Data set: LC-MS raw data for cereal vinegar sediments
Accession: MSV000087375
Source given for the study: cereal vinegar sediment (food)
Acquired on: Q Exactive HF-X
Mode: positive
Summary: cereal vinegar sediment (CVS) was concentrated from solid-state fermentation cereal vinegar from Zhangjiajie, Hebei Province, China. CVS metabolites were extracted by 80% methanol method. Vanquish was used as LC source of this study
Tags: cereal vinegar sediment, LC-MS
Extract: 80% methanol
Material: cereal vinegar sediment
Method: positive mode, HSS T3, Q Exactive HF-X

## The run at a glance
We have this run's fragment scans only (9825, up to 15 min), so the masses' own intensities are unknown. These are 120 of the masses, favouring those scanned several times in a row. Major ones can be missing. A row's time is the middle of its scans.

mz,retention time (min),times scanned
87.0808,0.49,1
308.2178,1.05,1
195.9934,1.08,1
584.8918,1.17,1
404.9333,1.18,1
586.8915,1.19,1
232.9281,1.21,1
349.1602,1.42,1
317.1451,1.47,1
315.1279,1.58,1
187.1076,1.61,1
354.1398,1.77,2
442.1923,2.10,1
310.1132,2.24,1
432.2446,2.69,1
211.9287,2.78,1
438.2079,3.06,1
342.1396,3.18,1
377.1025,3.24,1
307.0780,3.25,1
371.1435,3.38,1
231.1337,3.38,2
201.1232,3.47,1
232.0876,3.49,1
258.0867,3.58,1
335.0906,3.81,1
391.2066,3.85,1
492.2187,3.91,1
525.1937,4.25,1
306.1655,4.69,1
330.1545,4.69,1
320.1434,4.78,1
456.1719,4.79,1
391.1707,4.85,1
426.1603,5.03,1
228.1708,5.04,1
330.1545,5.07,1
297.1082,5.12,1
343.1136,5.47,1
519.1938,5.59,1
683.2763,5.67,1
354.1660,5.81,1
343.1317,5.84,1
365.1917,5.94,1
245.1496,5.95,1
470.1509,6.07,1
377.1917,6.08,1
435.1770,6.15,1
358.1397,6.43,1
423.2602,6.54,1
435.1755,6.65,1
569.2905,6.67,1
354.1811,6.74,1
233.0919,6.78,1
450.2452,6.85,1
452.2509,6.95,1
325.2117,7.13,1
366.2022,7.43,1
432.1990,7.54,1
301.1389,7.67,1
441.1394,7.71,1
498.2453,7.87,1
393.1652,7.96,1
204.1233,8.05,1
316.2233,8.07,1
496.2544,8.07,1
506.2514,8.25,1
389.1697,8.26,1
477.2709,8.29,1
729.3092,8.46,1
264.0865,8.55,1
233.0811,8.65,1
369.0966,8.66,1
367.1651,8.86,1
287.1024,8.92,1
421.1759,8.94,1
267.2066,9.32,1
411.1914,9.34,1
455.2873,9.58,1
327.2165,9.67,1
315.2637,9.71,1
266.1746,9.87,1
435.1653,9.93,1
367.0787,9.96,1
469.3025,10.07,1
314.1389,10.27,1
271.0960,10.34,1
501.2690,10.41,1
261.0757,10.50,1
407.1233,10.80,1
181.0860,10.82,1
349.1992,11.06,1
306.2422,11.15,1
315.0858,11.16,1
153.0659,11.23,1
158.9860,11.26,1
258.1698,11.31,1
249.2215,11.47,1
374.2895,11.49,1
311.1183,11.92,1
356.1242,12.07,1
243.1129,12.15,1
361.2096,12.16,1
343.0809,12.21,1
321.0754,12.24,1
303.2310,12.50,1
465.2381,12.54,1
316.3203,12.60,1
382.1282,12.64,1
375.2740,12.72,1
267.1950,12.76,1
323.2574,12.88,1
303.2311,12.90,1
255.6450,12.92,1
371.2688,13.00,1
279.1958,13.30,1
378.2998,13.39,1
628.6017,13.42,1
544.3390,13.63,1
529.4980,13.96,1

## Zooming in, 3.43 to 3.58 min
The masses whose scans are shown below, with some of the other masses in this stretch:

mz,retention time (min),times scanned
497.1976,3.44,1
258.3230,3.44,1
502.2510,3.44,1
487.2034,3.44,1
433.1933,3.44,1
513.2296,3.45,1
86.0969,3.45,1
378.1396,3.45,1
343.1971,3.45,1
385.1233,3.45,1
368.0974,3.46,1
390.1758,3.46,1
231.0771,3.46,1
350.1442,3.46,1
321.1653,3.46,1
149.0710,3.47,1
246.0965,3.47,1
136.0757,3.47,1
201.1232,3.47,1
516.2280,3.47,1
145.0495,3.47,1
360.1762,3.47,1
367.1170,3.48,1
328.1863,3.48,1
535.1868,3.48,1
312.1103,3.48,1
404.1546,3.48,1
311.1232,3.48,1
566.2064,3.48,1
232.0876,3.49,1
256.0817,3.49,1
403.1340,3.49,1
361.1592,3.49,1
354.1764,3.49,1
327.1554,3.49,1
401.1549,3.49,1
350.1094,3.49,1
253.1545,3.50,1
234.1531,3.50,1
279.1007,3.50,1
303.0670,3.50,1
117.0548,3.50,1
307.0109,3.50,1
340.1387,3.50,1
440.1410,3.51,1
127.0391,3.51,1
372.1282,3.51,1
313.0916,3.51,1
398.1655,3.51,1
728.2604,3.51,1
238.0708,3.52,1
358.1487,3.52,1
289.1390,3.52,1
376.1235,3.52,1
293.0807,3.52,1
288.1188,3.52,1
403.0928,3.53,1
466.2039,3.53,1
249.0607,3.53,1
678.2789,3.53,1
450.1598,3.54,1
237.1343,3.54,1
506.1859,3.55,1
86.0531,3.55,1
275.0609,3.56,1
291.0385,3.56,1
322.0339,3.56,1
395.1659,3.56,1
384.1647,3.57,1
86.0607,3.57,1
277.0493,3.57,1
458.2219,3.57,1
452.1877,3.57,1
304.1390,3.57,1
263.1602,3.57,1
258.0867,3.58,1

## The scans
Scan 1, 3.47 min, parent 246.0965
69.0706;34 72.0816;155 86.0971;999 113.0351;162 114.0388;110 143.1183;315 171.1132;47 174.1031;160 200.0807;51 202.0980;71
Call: Ion formula probably C10H16NO6+. This ion alone may not settle the call.

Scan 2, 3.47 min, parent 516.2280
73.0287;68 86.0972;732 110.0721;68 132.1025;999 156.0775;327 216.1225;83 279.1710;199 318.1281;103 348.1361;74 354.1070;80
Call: By mass alone: 156.0775 C6H10N3O2+, 132.1025 C6H14NO2+, 110.0721 C5H8N3+, 86.0972 C5H12N+, 73.0287 C3H5O2+. Formula: undetermined. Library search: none.

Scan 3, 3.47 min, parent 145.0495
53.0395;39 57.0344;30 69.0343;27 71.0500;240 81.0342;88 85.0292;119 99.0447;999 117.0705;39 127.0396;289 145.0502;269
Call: The ion is C6H9O4+.

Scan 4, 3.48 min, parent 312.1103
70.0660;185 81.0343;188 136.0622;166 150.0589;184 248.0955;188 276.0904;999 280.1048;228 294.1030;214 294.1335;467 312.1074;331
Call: Precursor loses 2 H2O to 276.0904, CH2O2 + H2O to 248.0955, C6H10O5 to 150.0589. Ion formula probably C14H18NO7+.

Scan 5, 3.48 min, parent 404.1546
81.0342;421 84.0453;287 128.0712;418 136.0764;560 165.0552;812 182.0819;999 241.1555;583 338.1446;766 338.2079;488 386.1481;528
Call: By mass alone: 136.0764 C8H10NO+, 128.0712 C6H10NO2+, 84.0453 C4H6NO+, 81.0342 C5H5O+. Formula: undetermined. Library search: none.

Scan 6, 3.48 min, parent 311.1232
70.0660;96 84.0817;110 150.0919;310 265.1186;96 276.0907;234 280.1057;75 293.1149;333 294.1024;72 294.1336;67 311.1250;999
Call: Precursor loses H2O to 293.1149, CH2O2 to 265.1186. C14H19N2O6+; most likely C14H18N2O6 as [M+H]+. No structure assigned.

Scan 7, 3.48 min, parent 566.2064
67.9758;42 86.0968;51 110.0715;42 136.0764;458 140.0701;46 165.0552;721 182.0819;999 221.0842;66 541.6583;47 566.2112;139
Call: By mass alone: 136.0764 C8H10NO+, 86.0968 C5H12N+. Formula: undetermined. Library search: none.

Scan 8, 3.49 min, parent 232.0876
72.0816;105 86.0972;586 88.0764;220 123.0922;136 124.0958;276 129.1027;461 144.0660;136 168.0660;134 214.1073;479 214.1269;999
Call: By mass alone: 129.1027 C6H13N2O+. Formula: undetermined. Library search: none.

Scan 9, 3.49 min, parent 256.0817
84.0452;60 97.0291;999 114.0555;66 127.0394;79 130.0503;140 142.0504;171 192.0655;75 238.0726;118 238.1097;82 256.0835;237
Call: The ion is C11H14NO6+. Likely class: Carboxylic acids and derivatives.

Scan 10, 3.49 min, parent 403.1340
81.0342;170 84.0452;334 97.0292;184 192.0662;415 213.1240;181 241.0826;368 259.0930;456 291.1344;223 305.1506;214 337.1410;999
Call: Precursor loses C6H10O5 to 241.0826. By mass alone: 97.0292 C5H5O2+, 84.0452 C4H6NO+, 81.0342 C5H5O+. Ranked ion formulas (unconfirmed): C16H23N2O10+, score 0.49. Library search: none.

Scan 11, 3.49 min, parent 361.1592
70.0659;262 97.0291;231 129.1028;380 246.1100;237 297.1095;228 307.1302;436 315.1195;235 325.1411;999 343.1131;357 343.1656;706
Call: Precursor loses C2H6O to 315.1195, 3 H2O to 307.1302. By mass alone: 129.1028 C6H13N2O+, 97.0291 C5H5O2+, 70.0659 C4H8N+. Formula: undetermined. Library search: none.

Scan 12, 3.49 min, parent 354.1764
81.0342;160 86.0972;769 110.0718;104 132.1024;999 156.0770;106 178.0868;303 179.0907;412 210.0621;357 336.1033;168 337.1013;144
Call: By mass alone: 156.0770 C6H10N3O2+, 132.1024 C6H14NO2+, 110.0718 C5H8N3+, 86.0972 C5H12N+, 81.0342 C5H5O+. Formula: undetermined. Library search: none.

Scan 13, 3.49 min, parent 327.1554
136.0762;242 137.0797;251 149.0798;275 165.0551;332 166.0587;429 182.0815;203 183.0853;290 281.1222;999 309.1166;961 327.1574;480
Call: By mass alone: 136.0762 C8H10NO+. Formula: undetermined. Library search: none.

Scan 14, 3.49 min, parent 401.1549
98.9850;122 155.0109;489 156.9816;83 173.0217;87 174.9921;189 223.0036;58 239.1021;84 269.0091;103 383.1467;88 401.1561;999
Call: Precursor loses H2O to 383.1467. Formula: undetermined. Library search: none.

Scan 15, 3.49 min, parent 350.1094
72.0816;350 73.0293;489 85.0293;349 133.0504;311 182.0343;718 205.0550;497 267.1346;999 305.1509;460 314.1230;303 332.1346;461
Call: By mass alone: 133.0504 C5H9O4+, 85.0293 C4H5O2+, 73.0293 C3H5O2+, 72.0816 C4H10N+. Formula: undetermined. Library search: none.

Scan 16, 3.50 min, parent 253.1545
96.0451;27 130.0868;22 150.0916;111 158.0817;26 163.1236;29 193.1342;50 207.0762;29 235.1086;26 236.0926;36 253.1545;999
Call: Precursor loses C2H4O2 to 193.1342. By mass alone: 163.1236 C10H15N2+, 158.0817 C7H12NO3+, 130.0868 C6H12NO2+, 96.0451 C5H6NO+. Formula: undetermined. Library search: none.

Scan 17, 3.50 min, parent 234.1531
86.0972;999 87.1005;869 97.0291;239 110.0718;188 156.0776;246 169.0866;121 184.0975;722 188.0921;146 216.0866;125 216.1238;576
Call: Ion formula probably C10H21N2O4+. What was isolated is the M+1 isotope of that ion.

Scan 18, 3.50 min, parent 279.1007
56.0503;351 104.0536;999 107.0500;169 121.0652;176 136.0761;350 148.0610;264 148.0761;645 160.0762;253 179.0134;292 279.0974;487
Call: Ranked ion formulas (unconfirmed): C10H19N2O5S+, score 0.83. The first would be C10H18N2O5S as [M+H]+. Under C10H19N2O5S+: assigned ions: 179.0134 C4H7N2O4S+, 148.0761 C9H10NO+, 148.0610 C5H10NO4+, 136.0761 C8H10NO+, 104.0536 C4H10NS+, 56.0503 C3H6N+. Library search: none.

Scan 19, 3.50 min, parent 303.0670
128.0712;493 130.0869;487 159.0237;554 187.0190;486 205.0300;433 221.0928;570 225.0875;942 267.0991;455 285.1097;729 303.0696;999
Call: By mass alone: 130.0869 C6H12NO2+, 128.0712 C6H10NO2+. Formula: undetermined. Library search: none.

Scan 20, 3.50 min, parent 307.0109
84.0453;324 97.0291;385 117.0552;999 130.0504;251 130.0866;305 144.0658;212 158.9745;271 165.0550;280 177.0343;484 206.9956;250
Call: By mass alone: 117.0552 C5H9O3+, 97.0291 C5H5O2+, 84.0453 C4H6NO+. Formula: undetermined. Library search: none.

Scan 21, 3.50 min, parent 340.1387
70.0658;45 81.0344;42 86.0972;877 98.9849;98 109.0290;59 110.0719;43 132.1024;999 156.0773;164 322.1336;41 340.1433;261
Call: Assigned ions: 132.1024 C6H14NO2+, 109.0290 C6H5O2+, 86.0972 C5H12N+, 81.0344 C5H5O+, 70.0658 C4H8N+. Ion formula probably C16H22NO7+.

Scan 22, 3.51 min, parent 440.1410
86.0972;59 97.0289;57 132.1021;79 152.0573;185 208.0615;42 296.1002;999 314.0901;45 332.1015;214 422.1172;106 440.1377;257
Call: By mass alone: 97.0289 C5H5O2+, 86.0972 C5H12N+. Formula: undetermined. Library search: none.

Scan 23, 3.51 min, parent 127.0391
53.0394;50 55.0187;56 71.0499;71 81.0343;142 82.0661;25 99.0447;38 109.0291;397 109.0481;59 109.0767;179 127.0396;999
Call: Assigned ions: 109.0291 C6H5O2+, 99.0447 C5H7O2+, 81.0343 C5H5O+, 71.0499 C4H7O+, 55.0187 C3H3O+, 53.0394 C4H5+. The ion is C6H7O3+. Possibly formed in the source.

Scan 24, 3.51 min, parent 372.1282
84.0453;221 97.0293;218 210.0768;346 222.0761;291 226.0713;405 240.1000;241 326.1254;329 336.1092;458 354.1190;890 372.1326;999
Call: Precursor loses H2O to 354.1190, 2 H2O to 336.1092, C6H10O4 to 226.0713, C6H10O5 to 210.0768. C16H22NO9+; most likely C16H21NO9 as [M+H]+. No structure assigned.

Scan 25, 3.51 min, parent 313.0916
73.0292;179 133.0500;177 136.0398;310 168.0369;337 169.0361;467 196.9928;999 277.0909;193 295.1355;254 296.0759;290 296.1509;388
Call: By mass alone: 73.0292 C3H5O2+. Formula: undetermined. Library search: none.

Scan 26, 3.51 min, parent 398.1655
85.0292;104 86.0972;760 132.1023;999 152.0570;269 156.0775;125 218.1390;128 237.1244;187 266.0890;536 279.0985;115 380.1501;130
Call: By mass alone: 156.0775 C6H10N3O2+, 132.1023 C6H14NO2+, 86.0972 C5H12N+, 85.0292 C4H5O2+. Formula: undetermined. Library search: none.

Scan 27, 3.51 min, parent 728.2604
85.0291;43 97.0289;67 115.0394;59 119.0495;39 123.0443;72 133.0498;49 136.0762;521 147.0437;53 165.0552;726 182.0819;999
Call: Ranked ion formulas (unconfirmed): C29H46NO20+, score 0.90. Under C29H46NO20+: fragments: 182.0819 C9H12NO3+, 165.0552 C9H9O3+, 133.0498 C5H9O4+, 123.0443 C7H7O2+, 115.0394 C5H7O3+, 97.0289 C5H5O2+. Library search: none.

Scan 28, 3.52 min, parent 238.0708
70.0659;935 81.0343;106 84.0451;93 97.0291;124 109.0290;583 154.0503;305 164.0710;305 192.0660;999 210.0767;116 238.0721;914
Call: The ion is C11H12NO5+.

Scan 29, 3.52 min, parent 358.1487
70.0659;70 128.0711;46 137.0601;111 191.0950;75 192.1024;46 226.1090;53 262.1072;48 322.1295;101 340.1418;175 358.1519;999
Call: Precursor loses 2 H2O to 322.1295. Ion formula probably C16H24NO8+. A better scan would help confirm this.

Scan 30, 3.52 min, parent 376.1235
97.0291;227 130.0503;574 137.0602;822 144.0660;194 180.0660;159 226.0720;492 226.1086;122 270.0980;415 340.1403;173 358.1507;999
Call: By mass alone: 144.0660 C6H10NO3+, 130.0503 C5H8NO3+, 97.0291 C5H5O2+. Formula: undetermined. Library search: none.

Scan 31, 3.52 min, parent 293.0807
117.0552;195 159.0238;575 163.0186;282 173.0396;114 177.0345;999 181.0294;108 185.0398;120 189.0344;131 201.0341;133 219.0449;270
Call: Ion formula probably C18H13O4+.

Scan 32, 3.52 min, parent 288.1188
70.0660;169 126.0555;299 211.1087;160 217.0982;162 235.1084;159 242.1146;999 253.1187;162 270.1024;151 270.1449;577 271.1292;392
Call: Precursor loses CH2O2 to 242.1146. By mass alone: 126.0555 C6H8NO2+, 70.0660 C4H8N+. Formula: undetermined. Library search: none.

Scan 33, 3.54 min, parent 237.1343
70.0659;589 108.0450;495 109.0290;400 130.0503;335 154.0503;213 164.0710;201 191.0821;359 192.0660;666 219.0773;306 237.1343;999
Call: Fragment formulas: 191.0821 C10H11N2O2+, 109.0290 C6H5O2+, 108.0450 C6H6NO+, 70.0659 C4H8N+. Ion formula probably C11H17N4O2+.

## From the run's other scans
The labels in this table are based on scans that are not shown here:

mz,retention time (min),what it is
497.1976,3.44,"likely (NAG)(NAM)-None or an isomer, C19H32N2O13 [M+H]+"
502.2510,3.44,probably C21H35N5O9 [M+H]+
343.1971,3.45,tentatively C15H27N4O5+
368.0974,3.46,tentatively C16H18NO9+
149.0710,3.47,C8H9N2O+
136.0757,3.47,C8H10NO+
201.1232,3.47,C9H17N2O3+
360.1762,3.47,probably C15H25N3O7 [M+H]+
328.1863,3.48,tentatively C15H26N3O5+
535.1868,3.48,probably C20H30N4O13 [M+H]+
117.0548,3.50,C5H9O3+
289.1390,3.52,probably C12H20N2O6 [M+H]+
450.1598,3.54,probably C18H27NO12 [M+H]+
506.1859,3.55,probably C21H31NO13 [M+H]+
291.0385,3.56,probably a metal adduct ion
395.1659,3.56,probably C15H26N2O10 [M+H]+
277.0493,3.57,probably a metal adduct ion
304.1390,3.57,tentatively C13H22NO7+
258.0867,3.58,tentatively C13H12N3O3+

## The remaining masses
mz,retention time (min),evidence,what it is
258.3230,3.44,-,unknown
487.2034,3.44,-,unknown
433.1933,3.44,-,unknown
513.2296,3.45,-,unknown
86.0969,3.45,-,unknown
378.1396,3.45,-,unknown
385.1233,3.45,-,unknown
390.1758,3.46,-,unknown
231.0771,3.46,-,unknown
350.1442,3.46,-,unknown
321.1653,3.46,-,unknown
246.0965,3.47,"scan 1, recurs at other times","tentatively C10H16NO6+ (perhaps background, or a peak's tail)"
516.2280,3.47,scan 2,unknown
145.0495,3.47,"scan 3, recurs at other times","C6H9O4+ (perhaps background, or a peak's tail)"
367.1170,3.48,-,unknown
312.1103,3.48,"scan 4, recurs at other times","tentatively C14H18NO7+ (perhaps background, or a peak's tail)"
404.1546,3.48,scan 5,unknown
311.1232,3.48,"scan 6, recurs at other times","probably C14H18N2O6 [M+H]+ (perhaps background, or a peak's tail)"
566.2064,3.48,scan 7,unknown
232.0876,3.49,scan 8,unknown
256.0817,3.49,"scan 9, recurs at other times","C11H14NO6+ (perhaps background, or a peak's tail)"
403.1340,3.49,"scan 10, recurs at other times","unknown (perhaps background, or a peak's tail)"
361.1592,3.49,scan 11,unknown
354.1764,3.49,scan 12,unknown
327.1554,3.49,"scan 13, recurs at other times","unknown (perhaps background, or a peak's tail)"
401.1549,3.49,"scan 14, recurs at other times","unknown (perhaps background, or a peak's tail)"
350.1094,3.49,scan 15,unknown
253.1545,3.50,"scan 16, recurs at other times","unknown (perhaps background, or a peak's tail)"
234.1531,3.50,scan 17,perhaps an isotope peak of C10H21N2O4+
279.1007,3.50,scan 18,unknown
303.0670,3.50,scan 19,unknown
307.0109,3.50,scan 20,unknown
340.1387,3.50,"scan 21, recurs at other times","tentatively C16H22NO7+ (perhaps background, or a peak's tail)"
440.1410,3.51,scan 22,unknown
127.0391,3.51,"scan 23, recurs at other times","C6H7O3+ (perhaps background, or a peak's tail)"
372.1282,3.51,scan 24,probably C16H21NO9 [M+H]+
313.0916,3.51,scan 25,unknown
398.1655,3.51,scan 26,unknown
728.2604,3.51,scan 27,unknown
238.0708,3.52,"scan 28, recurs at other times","C11H12NO5+ (perhaps background, or a peak's tail)"
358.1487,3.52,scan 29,tentatively C16H24NO8+
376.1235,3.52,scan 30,unknown
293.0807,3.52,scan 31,tentatively C18H13O4+
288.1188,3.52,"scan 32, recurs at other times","unknown (perhaps background, or a peak's tail)"
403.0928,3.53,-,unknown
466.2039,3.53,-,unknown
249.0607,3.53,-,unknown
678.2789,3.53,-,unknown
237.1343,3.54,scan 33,tentatively C11H17N4O2+
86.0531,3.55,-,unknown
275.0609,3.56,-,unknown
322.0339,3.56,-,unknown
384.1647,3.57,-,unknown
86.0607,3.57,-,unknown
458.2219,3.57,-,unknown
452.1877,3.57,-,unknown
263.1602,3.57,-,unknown